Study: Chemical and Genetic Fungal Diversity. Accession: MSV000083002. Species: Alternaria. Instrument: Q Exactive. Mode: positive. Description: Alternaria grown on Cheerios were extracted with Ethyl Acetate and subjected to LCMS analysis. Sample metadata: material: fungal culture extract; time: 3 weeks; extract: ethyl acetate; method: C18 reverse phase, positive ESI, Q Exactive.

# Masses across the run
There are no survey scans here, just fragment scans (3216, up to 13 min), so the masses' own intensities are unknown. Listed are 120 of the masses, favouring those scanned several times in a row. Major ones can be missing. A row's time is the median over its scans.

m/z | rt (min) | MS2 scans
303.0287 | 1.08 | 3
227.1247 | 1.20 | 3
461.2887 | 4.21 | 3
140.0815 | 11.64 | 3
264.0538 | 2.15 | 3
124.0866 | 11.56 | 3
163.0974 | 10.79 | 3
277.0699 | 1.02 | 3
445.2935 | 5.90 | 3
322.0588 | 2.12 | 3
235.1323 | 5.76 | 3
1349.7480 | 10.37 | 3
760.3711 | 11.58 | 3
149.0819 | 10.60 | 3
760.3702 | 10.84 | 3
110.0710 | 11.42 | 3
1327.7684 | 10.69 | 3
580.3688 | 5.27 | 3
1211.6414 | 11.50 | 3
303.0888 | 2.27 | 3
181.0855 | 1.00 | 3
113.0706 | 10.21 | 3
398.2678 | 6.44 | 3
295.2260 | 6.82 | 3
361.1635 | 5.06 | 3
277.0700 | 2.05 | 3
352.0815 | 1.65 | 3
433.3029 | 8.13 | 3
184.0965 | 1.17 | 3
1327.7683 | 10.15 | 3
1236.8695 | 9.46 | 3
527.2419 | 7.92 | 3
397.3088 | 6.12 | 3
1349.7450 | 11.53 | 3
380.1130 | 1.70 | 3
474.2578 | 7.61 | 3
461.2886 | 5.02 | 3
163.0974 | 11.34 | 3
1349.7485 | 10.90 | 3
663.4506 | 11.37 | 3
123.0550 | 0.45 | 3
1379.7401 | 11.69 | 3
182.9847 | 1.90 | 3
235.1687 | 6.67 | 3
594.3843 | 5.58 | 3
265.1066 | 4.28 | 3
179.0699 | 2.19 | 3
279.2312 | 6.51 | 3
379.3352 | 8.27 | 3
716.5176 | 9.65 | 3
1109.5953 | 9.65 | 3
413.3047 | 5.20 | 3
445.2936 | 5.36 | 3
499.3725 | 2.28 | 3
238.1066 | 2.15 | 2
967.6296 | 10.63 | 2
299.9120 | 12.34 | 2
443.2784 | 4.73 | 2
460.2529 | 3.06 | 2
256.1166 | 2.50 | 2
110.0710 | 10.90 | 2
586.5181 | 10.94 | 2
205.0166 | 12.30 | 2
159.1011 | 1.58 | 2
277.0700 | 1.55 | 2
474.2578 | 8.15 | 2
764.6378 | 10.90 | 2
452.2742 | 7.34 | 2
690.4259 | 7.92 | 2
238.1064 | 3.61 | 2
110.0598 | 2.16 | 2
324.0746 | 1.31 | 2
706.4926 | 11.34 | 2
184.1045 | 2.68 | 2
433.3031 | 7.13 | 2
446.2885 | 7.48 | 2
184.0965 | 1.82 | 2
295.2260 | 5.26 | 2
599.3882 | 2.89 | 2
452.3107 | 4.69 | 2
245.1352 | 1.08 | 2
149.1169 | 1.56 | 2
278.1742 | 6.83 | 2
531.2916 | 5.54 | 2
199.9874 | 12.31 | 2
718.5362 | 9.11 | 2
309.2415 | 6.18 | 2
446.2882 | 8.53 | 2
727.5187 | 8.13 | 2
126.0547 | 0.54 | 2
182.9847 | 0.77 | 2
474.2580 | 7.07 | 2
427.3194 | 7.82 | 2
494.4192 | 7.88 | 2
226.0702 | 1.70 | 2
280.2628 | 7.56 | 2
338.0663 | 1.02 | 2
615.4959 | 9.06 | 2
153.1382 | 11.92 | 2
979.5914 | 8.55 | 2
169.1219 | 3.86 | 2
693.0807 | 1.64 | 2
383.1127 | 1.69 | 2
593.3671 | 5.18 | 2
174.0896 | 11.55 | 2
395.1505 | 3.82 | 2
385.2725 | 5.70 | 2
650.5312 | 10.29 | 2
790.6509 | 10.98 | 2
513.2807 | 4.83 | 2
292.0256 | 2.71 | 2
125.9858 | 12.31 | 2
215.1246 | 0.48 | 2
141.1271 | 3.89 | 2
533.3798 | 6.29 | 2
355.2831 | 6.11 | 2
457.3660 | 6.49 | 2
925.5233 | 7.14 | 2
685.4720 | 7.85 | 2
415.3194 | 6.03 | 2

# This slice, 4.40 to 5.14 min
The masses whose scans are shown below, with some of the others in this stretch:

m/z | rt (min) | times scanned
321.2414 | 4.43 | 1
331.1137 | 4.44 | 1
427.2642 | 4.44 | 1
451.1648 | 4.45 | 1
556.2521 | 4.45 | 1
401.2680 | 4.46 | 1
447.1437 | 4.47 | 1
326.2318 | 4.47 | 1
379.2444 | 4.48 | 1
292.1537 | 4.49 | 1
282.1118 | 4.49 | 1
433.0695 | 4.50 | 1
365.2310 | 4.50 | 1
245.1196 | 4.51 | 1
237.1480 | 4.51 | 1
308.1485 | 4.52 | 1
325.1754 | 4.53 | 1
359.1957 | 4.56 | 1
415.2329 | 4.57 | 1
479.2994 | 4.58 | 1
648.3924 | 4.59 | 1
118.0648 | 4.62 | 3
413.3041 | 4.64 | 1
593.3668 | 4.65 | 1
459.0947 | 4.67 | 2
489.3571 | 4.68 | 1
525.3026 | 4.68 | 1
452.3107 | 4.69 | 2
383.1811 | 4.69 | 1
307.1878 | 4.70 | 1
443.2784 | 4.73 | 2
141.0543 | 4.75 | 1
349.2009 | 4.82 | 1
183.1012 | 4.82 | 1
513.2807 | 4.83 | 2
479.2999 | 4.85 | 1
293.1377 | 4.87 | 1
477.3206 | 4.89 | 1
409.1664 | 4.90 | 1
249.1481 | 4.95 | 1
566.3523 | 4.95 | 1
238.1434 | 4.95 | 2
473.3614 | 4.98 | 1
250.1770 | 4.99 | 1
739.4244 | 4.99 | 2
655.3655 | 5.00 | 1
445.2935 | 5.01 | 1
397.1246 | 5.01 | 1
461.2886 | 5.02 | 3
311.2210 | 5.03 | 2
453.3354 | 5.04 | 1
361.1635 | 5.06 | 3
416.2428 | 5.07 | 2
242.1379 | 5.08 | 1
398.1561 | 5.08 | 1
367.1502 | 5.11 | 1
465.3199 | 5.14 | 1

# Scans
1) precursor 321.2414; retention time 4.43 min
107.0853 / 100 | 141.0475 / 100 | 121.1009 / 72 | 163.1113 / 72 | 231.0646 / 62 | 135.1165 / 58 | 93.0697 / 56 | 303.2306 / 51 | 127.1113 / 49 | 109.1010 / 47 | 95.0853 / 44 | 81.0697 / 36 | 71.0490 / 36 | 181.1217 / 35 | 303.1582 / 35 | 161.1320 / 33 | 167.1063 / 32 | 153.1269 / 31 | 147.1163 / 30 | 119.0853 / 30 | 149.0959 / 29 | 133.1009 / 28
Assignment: Ion formula C20H33O3+; adduct and structure open. Estimated probability 1.00.
Annotated peaks:
  71.0490: C4H7O+
  81.0697: C6H9+
  93.0697: C7H9+
  95.0853: C7H11+
  107.0853: C8H11+
  109.1010: C8H13+
  119.0853: C9H11+
  121.1009: C9H13+
  127.1113: C8H15O+
  133.1009: C10H13+
  135.1165: C10H15+
  147.1163: C11H15+
  149.0959: C10H13O+
  153.1269: C10H17O+
  161.1320: C12H17+
  163.1113: C11H15O+
  167.1063: C10H15O2+
  181.1217: C11H17O2+
  303.2306: C20H31O2+ (loss of H2O)

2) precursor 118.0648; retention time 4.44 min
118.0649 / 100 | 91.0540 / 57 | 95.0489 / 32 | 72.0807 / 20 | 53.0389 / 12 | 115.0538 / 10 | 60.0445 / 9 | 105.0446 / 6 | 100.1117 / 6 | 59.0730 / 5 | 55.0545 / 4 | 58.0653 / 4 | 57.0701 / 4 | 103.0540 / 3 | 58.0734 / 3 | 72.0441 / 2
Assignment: Ion formula C8H8N+; adduct and structure open.

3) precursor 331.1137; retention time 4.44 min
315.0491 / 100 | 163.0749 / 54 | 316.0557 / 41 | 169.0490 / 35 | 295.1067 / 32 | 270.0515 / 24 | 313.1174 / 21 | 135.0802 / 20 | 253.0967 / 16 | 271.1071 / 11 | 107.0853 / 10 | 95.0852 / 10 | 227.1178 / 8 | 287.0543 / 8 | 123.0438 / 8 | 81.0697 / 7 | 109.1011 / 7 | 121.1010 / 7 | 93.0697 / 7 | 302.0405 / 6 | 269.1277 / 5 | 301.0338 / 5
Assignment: Ion formula C16H20NaO6+; adduct and structure open. This ion alone may not settle the call.

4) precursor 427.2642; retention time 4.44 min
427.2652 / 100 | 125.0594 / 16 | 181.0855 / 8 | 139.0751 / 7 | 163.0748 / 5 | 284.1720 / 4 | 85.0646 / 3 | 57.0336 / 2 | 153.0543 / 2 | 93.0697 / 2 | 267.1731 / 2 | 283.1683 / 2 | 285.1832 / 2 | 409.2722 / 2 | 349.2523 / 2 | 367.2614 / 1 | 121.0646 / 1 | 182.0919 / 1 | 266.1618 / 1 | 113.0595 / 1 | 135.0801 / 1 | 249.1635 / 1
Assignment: Small ions: 153.0543 C8H9O3+, 139.0751 C8H11O2+, 135.0801 C9H11O+, 125.0594 C7H9O2+, 121.0646 C8H9O+, 113.0595 C6H9O2+, 93.0697 C7H9+, 85.0646 C5H9O+, 57.0336 C3H5O+.

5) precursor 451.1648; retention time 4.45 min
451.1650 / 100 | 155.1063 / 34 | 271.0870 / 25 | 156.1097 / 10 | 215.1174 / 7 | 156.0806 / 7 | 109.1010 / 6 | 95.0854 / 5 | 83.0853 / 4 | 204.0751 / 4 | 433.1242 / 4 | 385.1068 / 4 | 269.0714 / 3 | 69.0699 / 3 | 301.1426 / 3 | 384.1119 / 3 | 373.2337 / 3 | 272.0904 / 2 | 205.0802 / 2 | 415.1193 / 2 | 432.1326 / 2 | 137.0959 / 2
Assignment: Small ions: 156.0806 C11H10N+, 155.1063 C9H15O2+, 137.0959 C9H13O+, 109.1010 C8H13+, 95.0854 C7H11+, 83.0853 C6H11+, 69.0699 C5H9+.

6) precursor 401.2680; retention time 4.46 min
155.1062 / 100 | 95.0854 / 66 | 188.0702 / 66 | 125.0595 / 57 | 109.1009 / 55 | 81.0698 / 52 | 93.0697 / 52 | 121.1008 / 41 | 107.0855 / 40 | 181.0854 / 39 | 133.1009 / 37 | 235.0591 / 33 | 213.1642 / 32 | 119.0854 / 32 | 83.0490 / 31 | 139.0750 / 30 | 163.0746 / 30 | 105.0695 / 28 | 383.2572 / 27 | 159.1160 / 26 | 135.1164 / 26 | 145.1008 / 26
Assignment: Precursor loses H2O to 383.2572. Small ions: 159.1160 C12H15+, 155.1062 C9H15O2+, 145.1008 C11H13+, 135.1164 C10H15+, 133.1009 C10H13+, 125.0595 C7H9O2+, 121.1008 C9H13+, 119.0854 C9H11+, 109.1009 C8H13+, 107.0855 C8H11+, 105.0695 C8H9+, 95.0854 C7H11+, 93.0697 C7H9+, 83.0490 C5H7O+, 81.0698 C6H9+.

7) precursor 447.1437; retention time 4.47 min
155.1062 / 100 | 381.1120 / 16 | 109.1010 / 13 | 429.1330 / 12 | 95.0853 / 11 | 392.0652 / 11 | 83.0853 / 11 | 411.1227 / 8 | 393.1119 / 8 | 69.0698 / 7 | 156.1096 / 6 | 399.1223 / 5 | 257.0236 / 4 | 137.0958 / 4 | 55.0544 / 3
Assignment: Precursor loses H2O to 429.1330. Small ions: 155.1062 C9H15O2+, 109.1010 C8H13+, 95.0853 C7H11+, 83.0853 C6H11+, 69.0698 C5H9+. Ranked ion formulas (unconfirmed): C27H19N4O3+ 0.48; C26H23O7+ 0.40.

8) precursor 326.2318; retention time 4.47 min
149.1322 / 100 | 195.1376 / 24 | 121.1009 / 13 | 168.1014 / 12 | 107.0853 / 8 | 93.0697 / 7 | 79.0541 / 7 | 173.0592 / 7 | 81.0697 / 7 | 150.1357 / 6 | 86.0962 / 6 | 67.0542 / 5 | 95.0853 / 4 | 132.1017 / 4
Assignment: Ion C18H32NO4+, likely [M+H]+ of C18H31NO4; structure open. Estimated probability 0.85.
Annotated peaks:
  67.0542: C5H7+
  79.0541: C6H7+
  81.0697: C6H9+
  86.0962: C5H12N+
  93.0697: C7H9+
  95.0853: C7H11+
  107.0853: C8H11+
  121.1009: C9H13+
  149.1322: C11H17+
  168.1014: C9H14NO2+
  173.0592: C11H9O2+
  195.1376: C12H19O2+
Possible structures for C18H31NO4 [M+H]+ (probability):
  N-<9,10-dihydrojasmonoyl>-(S)-isoleucine, CCCCCC1C(=O)CCC1CC(=O)NC(C(=O)O)C(C)CC: 19%
  not listed: 81%

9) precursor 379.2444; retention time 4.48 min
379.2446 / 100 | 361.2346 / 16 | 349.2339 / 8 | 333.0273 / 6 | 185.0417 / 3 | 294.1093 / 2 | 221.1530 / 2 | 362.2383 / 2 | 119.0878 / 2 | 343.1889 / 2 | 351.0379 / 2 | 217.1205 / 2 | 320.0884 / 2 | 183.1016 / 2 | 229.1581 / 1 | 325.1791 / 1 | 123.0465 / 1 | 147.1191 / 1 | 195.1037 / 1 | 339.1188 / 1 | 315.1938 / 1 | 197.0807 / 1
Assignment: Ion C20H36NaO5+, likely [M+Na]+ of C20H36O5; structure open. A better scan would help confirm this. Estimated probability 0.71.
Annotated peaks:
  183.1016: C10H15O3+
  185.0417: C6H10NaO5+
  197.0807: C10H13O4+
  221.1530: C14H21O2+
  349.2339: C19H34NaO4+ (loss of CH2O)
  361.2346: C20H34NaO4+ (loss of H2O)
  379.2446: precursor

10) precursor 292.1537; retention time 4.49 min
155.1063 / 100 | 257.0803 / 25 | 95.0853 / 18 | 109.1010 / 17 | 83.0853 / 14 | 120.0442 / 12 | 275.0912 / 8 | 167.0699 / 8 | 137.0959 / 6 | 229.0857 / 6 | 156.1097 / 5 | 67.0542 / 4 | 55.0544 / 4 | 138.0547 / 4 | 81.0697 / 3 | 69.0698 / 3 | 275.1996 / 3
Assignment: Ion C16H22NO4+, likely [M+H]+ of C16H21NO4; structure open. Estimated probability 0.82.
Annotated peaks:
  67.0542: C5H7+
  83.0853: C6H11+
  95.0853: C7H11+
  109.1010: C8H13+
  120.0442: C7H6NO+
  137.0959: C9H13O+
  155.1063: C9H15O2+
  167.0699: C9H11O3+
  229.0857: C14H13O3+

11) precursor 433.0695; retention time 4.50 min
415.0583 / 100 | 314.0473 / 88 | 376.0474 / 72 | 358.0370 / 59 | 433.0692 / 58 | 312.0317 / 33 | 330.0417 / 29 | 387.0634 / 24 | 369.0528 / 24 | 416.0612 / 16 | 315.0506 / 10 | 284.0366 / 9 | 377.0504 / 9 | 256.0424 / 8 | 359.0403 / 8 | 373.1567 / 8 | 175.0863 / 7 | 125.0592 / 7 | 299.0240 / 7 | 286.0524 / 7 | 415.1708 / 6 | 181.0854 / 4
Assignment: Reads as iron adduct ion (FeC18H21N2O7+). Estimated probability 0.57.

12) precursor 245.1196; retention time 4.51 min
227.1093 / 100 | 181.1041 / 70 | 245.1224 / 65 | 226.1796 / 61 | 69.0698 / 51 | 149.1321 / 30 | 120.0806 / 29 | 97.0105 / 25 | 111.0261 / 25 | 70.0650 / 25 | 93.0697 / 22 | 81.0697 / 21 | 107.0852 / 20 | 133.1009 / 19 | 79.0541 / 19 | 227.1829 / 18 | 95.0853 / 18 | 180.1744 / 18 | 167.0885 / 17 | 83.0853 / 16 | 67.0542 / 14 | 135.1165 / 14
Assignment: Precursor loses H2O to 227.1093, CH2O2 + H2O to 181.1041. Small ions: 149.1321 C11H17+, 135.1165 C10H15+, 107.0852 C8H11+, 95.0853 C7H11+, 93.0697 C7H9+, 83.0853 C6H11+, 81.0697 C6H9+, 79.0541 C6H7+, 69.0698 C5H9+, 67.0542 C5H7+.

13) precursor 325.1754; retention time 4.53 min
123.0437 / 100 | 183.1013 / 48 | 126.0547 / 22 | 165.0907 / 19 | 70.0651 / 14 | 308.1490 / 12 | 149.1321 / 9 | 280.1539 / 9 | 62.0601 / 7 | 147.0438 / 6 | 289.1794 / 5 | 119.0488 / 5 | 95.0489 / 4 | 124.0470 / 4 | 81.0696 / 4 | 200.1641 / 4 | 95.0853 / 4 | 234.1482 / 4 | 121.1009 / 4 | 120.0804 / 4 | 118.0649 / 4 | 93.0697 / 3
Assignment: Precursor loses NH3 to 308.1490. Ranked ion formulas (unconfirmed): C16H25N2O5+ 0.88. The first would be C16H24N2O5 as [M+H]+. Under C16H25N2O5+: assigned product ions: 308.1490 C16H22NO5+, 280.1539 C15H22NO4+, 200.1641 C11H22NO2+, 183.1013 C10H15O3+, 165.0907 C10H13O2+, 149.1321 C11H17+, 147.0438 C9H7O2+, 126.0547 C6H8NO2+, 123.0437 C7H7O2+, 119.0488 C8H7O+, 95.0853 C7H11+, 95.0489 C6H7O+, 81.0696 C6H9+, 70.0651 C4H8N+, 62.0601 C2H8NO+.

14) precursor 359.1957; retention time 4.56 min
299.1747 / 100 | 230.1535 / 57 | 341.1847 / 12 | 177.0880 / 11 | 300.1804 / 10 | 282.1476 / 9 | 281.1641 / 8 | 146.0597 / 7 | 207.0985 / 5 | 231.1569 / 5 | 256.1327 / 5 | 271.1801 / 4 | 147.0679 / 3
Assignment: Ion C20H27N2O4+, likely [M+H]+ of C20H26N2O4; structure open. Estimated probability 0.84.
Annotated peaks:
  146.0597: C9H8NO+
  230.1535: C15H20NO+
  256.1327: C16H18NO2+
  281.1641: C18H21N2O+ (loss of C2H6O3)
  282.1476: C18H20NO2+ (loss of C2H7NO2)
  299.1747: C18H23N2O2+ (loss of C2H4O2)
  341.1847: C20H25N2O3+ (loss of H2O)

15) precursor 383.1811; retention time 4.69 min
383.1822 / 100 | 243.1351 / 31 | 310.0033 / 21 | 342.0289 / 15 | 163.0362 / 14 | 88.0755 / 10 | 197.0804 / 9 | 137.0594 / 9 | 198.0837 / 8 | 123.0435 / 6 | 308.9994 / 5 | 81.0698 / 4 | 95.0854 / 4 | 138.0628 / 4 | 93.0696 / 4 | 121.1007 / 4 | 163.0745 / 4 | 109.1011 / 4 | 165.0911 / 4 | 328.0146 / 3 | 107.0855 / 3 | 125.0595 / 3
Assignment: Ion C21H28NaO5+, likely [M+Na]+ of C21H28O5; structure open. Estimated probability 0.95.
Annotated peaks:
  81.0698: C6H9+
  93.0696: C7H9+
  95.0854: C7H11+
  107.0855: C8H11+
  109.1011: C8H13+
  121.1007: C9H13+
  123.0435: C7H7O2+
  125.0595: C7H9O2+
  137.0594: C8H9O2+
  163.0362: C7H8NaO3+
  163.0745: C10H11O2+
  165.0911: C10H13O2+
  197.0804: C10H13O4+
  243.1351: C14H20NaO2+
  383.1822: precursor

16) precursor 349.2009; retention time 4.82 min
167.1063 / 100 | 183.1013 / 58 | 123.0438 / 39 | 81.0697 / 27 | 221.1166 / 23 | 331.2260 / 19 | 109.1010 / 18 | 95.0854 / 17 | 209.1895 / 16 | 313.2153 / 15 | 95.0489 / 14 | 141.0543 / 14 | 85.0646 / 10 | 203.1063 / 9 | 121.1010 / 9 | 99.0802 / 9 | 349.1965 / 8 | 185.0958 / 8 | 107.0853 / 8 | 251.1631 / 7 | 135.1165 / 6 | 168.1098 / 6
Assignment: Ion formula C20H29O5+; adduct and structure open. Estimated probability 1.00.
Annotated peaks:
  81.0697: C6H9+
  85.0646: C5H9O+
  95.0489: C6H7O+
  95.0854: C7H11+
  99.0802: C6H11O+
  107.0853: C8H11+
  109.1010: C8H13+
  121.1010: C9H13+
  123.0438: C7H7O2+
  135.1165: C10H15+
  141.0543: C7H9O3+
  167.1063: C10H15O2+
  183.1013: C10H15O3+
  185.0958: C13H13O+
  203.1063: C13H15O2+
  209.1895: C14H25O+
  221.1166: C13H17O3+
  251.1631: C15H23O3+ (loss of C5H6O2)
  349.1965: precursor

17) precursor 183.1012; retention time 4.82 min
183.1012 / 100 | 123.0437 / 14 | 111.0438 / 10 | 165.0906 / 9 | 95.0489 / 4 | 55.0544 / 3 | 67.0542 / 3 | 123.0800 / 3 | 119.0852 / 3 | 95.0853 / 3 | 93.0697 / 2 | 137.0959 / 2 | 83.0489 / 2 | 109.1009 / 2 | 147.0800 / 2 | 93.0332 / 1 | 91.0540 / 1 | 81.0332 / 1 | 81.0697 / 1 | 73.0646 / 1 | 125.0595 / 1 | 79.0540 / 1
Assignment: Ion formula C10H15O3+; adduct and structure open. Estimated probability 1.00.
Annotated peaks:
  55.0544: C4H7+
  67.0542: C5H7+
  73.0646: C4H9O+
  79.0540: C6H7+
  81.0332: C5H5O+
  81.0697: C6H9+
  83.0489: C5H7O+
  91.0540: C7H7+ (loss of C3H8O3)
  93.0332: C6H5O+ (loss of C4H10O2)
  93.0697: C7H9+ (loss of C3H6O3)
  95.0489: C6H7O+ (loss of C4H8O2)
  95.0853: C7H11+ (loss of C3H4O3)
  109.1009: C8H13+ (loss of C2H2O3)
  111.0438: C6H7O2+ (loss of C4H8O)
  119.0852: C9H11+ (loss of CH2O2 + H2O)
  123.0437: C7H7O2+ (loss of C3H8O)
  123.0800: C8H11O+ (loss of C2H4O2)
  125.0595: C7H9O2+ (loss of C3H6O)
  137.0959: C9H13O+ (loss of CH2O2)
  147.0800: C10H11O+ (loss of 2 H2O)
  165.0906: C10H13O2+ (loss of H2O)
  183.1012: precursor

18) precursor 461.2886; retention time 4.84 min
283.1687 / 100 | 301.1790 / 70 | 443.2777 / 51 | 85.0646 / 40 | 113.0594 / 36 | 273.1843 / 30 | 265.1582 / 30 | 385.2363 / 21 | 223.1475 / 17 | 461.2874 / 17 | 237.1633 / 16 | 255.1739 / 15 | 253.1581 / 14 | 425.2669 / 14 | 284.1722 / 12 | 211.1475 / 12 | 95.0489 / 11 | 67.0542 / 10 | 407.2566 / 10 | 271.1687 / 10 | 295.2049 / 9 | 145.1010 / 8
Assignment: Ion formula C27H41O6+; adduct and structure open. Estimated probability 1.00.
Annotated peaks:
  67.0542: C5H7+
  85.0646: C5H9O+
  95.0489: C6H7O+
  113.0594: C6H9O2+
  145.1010: C11H13+
  211.1475: C16H19+
  223.1475: C17H19+
  237.1633: C18H21+
  253.1581: C18H21O+
  255.1739: C18H23O+
  271.1687: C18H23O2+
  273.1843: C18H25O2+
  283.1687: C19H23O2+
  295.2049: C21H27O+
  301.1790: C19H25O3+
  385.2363: C24H33O4+ (loss of C3H8O2)
  407.2566: C27H35O3+ (loss of 3 H2O)
  425.2669: C27H37O4+ (loss of 2 H2O)
  443.2777: C27H39O5+ (loss of H2O)
  461.2874: precursor

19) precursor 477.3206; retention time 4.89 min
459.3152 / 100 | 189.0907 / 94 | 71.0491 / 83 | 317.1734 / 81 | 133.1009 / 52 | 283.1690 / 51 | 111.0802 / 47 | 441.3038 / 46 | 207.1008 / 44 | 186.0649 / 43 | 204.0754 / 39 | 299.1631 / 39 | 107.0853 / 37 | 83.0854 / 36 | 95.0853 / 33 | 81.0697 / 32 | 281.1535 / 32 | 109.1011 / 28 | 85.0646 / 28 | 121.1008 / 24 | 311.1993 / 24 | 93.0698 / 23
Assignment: Small ions: 133.1009 C10H13+, 121.1008 C9H13+, 111.0802 C7H11O+, 109.1011 C8H13+, 107.0853 C8H11+, 95.0853 C7H11+, 93.0698 C7H9+, 85.0646 C5H9O+, 83.0854 C6H11+, 81.0697 C6H9+, 71.0491 C4H7O+.

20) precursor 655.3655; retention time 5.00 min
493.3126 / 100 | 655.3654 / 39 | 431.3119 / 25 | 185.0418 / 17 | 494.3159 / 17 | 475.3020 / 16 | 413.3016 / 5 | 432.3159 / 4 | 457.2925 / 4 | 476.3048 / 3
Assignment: Ion C32H56NaO12+, likely [M+Na]+ of C32H56O12; structure open. Estimated probability 0.94. Class: Prenol lipids.
Annotated peaks:
  185.0418: C6H10NaO5+
  413.3016: C25H42NaO3+
  431.3119: C25H44NaO4+
  475.3020: C26H44NaO6+
  493.3126: C26H46NaO7+
  655.3654: precursor

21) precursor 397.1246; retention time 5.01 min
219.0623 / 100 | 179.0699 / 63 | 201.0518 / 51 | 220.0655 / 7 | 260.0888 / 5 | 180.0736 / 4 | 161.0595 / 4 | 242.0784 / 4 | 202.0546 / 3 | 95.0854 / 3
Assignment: Ion C20H22NaO7+, likely [M+Na]+ of C20H22O7; structure open. Estimated probability 0.98.
Annotated peaks:
  179.0699: C10H11O3+
  201.0518: C10H10NaO3+
  219.0623: C10H12NaO4+

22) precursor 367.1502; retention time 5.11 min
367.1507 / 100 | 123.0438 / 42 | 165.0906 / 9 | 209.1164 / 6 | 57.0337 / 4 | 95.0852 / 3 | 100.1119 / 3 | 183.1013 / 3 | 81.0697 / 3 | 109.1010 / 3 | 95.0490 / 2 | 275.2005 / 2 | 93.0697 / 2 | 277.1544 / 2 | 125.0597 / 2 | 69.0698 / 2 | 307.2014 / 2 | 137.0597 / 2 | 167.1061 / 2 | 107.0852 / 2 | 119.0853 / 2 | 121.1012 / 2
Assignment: Ion C20H24NaO5+, likely [M+Na]+ of C20H24O5; structure open. Estimated probability 0.91.
Annotated peaks:
  57.0337: C3H5O+
  69.0698: C5H9+
  81.0697: C6H9+
  93.0697: C7H9+
  95.0490: C6H7O+
  95.0852: C7H11+
  107.0852: C8H11+
  109.1010: C8H13+
  119.0853: C9H11+
  121.1012: C9H13+
  123.0438: C7H7O2+
  125.0597: C7H9O2+
  137.0597: C8H9O2+
  165.0906: C10H13O2+
  167.1061: C10H15O2+
  183.1013: C10H15O3+
  209.1164: C12H17O3+
  367.1507: precursor

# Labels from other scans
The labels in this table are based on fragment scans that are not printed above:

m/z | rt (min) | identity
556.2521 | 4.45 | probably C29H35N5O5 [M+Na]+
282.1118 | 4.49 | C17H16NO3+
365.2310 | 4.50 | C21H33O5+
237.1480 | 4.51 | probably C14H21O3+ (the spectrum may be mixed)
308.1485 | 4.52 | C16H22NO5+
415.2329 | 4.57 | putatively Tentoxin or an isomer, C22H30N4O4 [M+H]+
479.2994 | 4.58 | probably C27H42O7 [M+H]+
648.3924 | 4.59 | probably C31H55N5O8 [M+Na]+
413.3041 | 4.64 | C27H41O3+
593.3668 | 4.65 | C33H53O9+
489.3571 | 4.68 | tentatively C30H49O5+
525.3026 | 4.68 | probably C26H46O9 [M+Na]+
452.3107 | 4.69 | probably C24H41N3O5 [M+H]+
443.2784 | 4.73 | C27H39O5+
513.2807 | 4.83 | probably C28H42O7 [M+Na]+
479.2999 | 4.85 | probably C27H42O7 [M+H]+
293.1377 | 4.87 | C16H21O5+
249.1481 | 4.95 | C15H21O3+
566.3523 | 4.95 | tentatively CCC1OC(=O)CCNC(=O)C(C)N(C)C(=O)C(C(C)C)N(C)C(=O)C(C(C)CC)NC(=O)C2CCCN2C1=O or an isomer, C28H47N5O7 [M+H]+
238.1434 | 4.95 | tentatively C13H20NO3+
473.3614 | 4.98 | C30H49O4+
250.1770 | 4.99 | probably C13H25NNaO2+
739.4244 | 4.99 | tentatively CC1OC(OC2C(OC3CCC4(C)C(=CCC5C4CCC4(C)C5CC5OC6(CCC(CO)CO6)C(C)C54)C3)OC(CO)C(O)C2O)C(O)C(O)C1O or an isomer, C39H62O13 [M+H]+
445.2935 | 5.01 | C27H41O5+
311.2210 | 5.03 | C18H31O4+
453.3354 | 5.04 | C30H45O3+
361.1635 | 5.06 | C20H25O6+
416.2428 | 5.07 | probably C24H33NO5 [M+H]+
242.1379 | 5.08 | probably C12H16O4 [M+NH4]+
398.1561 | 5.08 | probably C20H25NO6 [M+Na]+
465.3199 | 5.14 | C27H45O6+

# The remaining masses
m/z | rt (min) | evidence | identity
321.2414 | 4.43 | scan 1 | C20H33O3+
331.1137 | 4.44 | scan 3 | probably C16H20NaO6+
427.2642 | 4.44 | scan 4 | no label
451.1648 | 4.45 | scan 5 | no label
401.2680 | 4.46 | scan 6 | no label
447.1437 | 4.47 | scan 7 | no label
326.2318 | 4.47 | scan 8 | probably C18H31NO4 [M+H]+
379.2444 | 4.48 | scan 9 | probably C20H36O5 [M+Na]+
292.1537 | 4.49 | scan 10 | probably C16H21NO4 [M+H]+
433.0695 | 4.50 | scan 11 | probably an iron adduct ion
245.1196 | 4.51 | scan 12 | no label
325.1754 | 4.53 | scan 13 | no label
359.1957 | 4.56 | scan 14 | probably C20H26N2O4 [M+H]+
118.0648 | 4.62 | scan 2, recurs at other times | probably C8H8N+ (perhaps background, or a peak's tail)
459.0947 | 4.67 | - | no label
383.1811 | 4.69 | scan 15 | probably C21H28O5 [M+Na]+
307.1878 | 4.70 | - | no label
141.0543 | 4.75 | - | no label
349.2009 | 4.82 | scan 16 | C20H29O5+
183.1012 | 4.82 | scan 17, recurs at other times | C10H15O3+ (perhaps background, or a peak's tail)
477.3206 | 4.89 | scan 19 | no label
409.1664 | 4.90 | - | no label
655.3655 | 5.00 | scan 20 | probably C32H56O12 [M+Na]+
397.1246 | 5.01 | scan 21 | probably C20H22O7 [M+Na]+
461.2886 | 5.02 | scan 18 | C27H41O6+
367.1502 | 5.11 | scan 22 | probably C20H24O5 [M+Na]+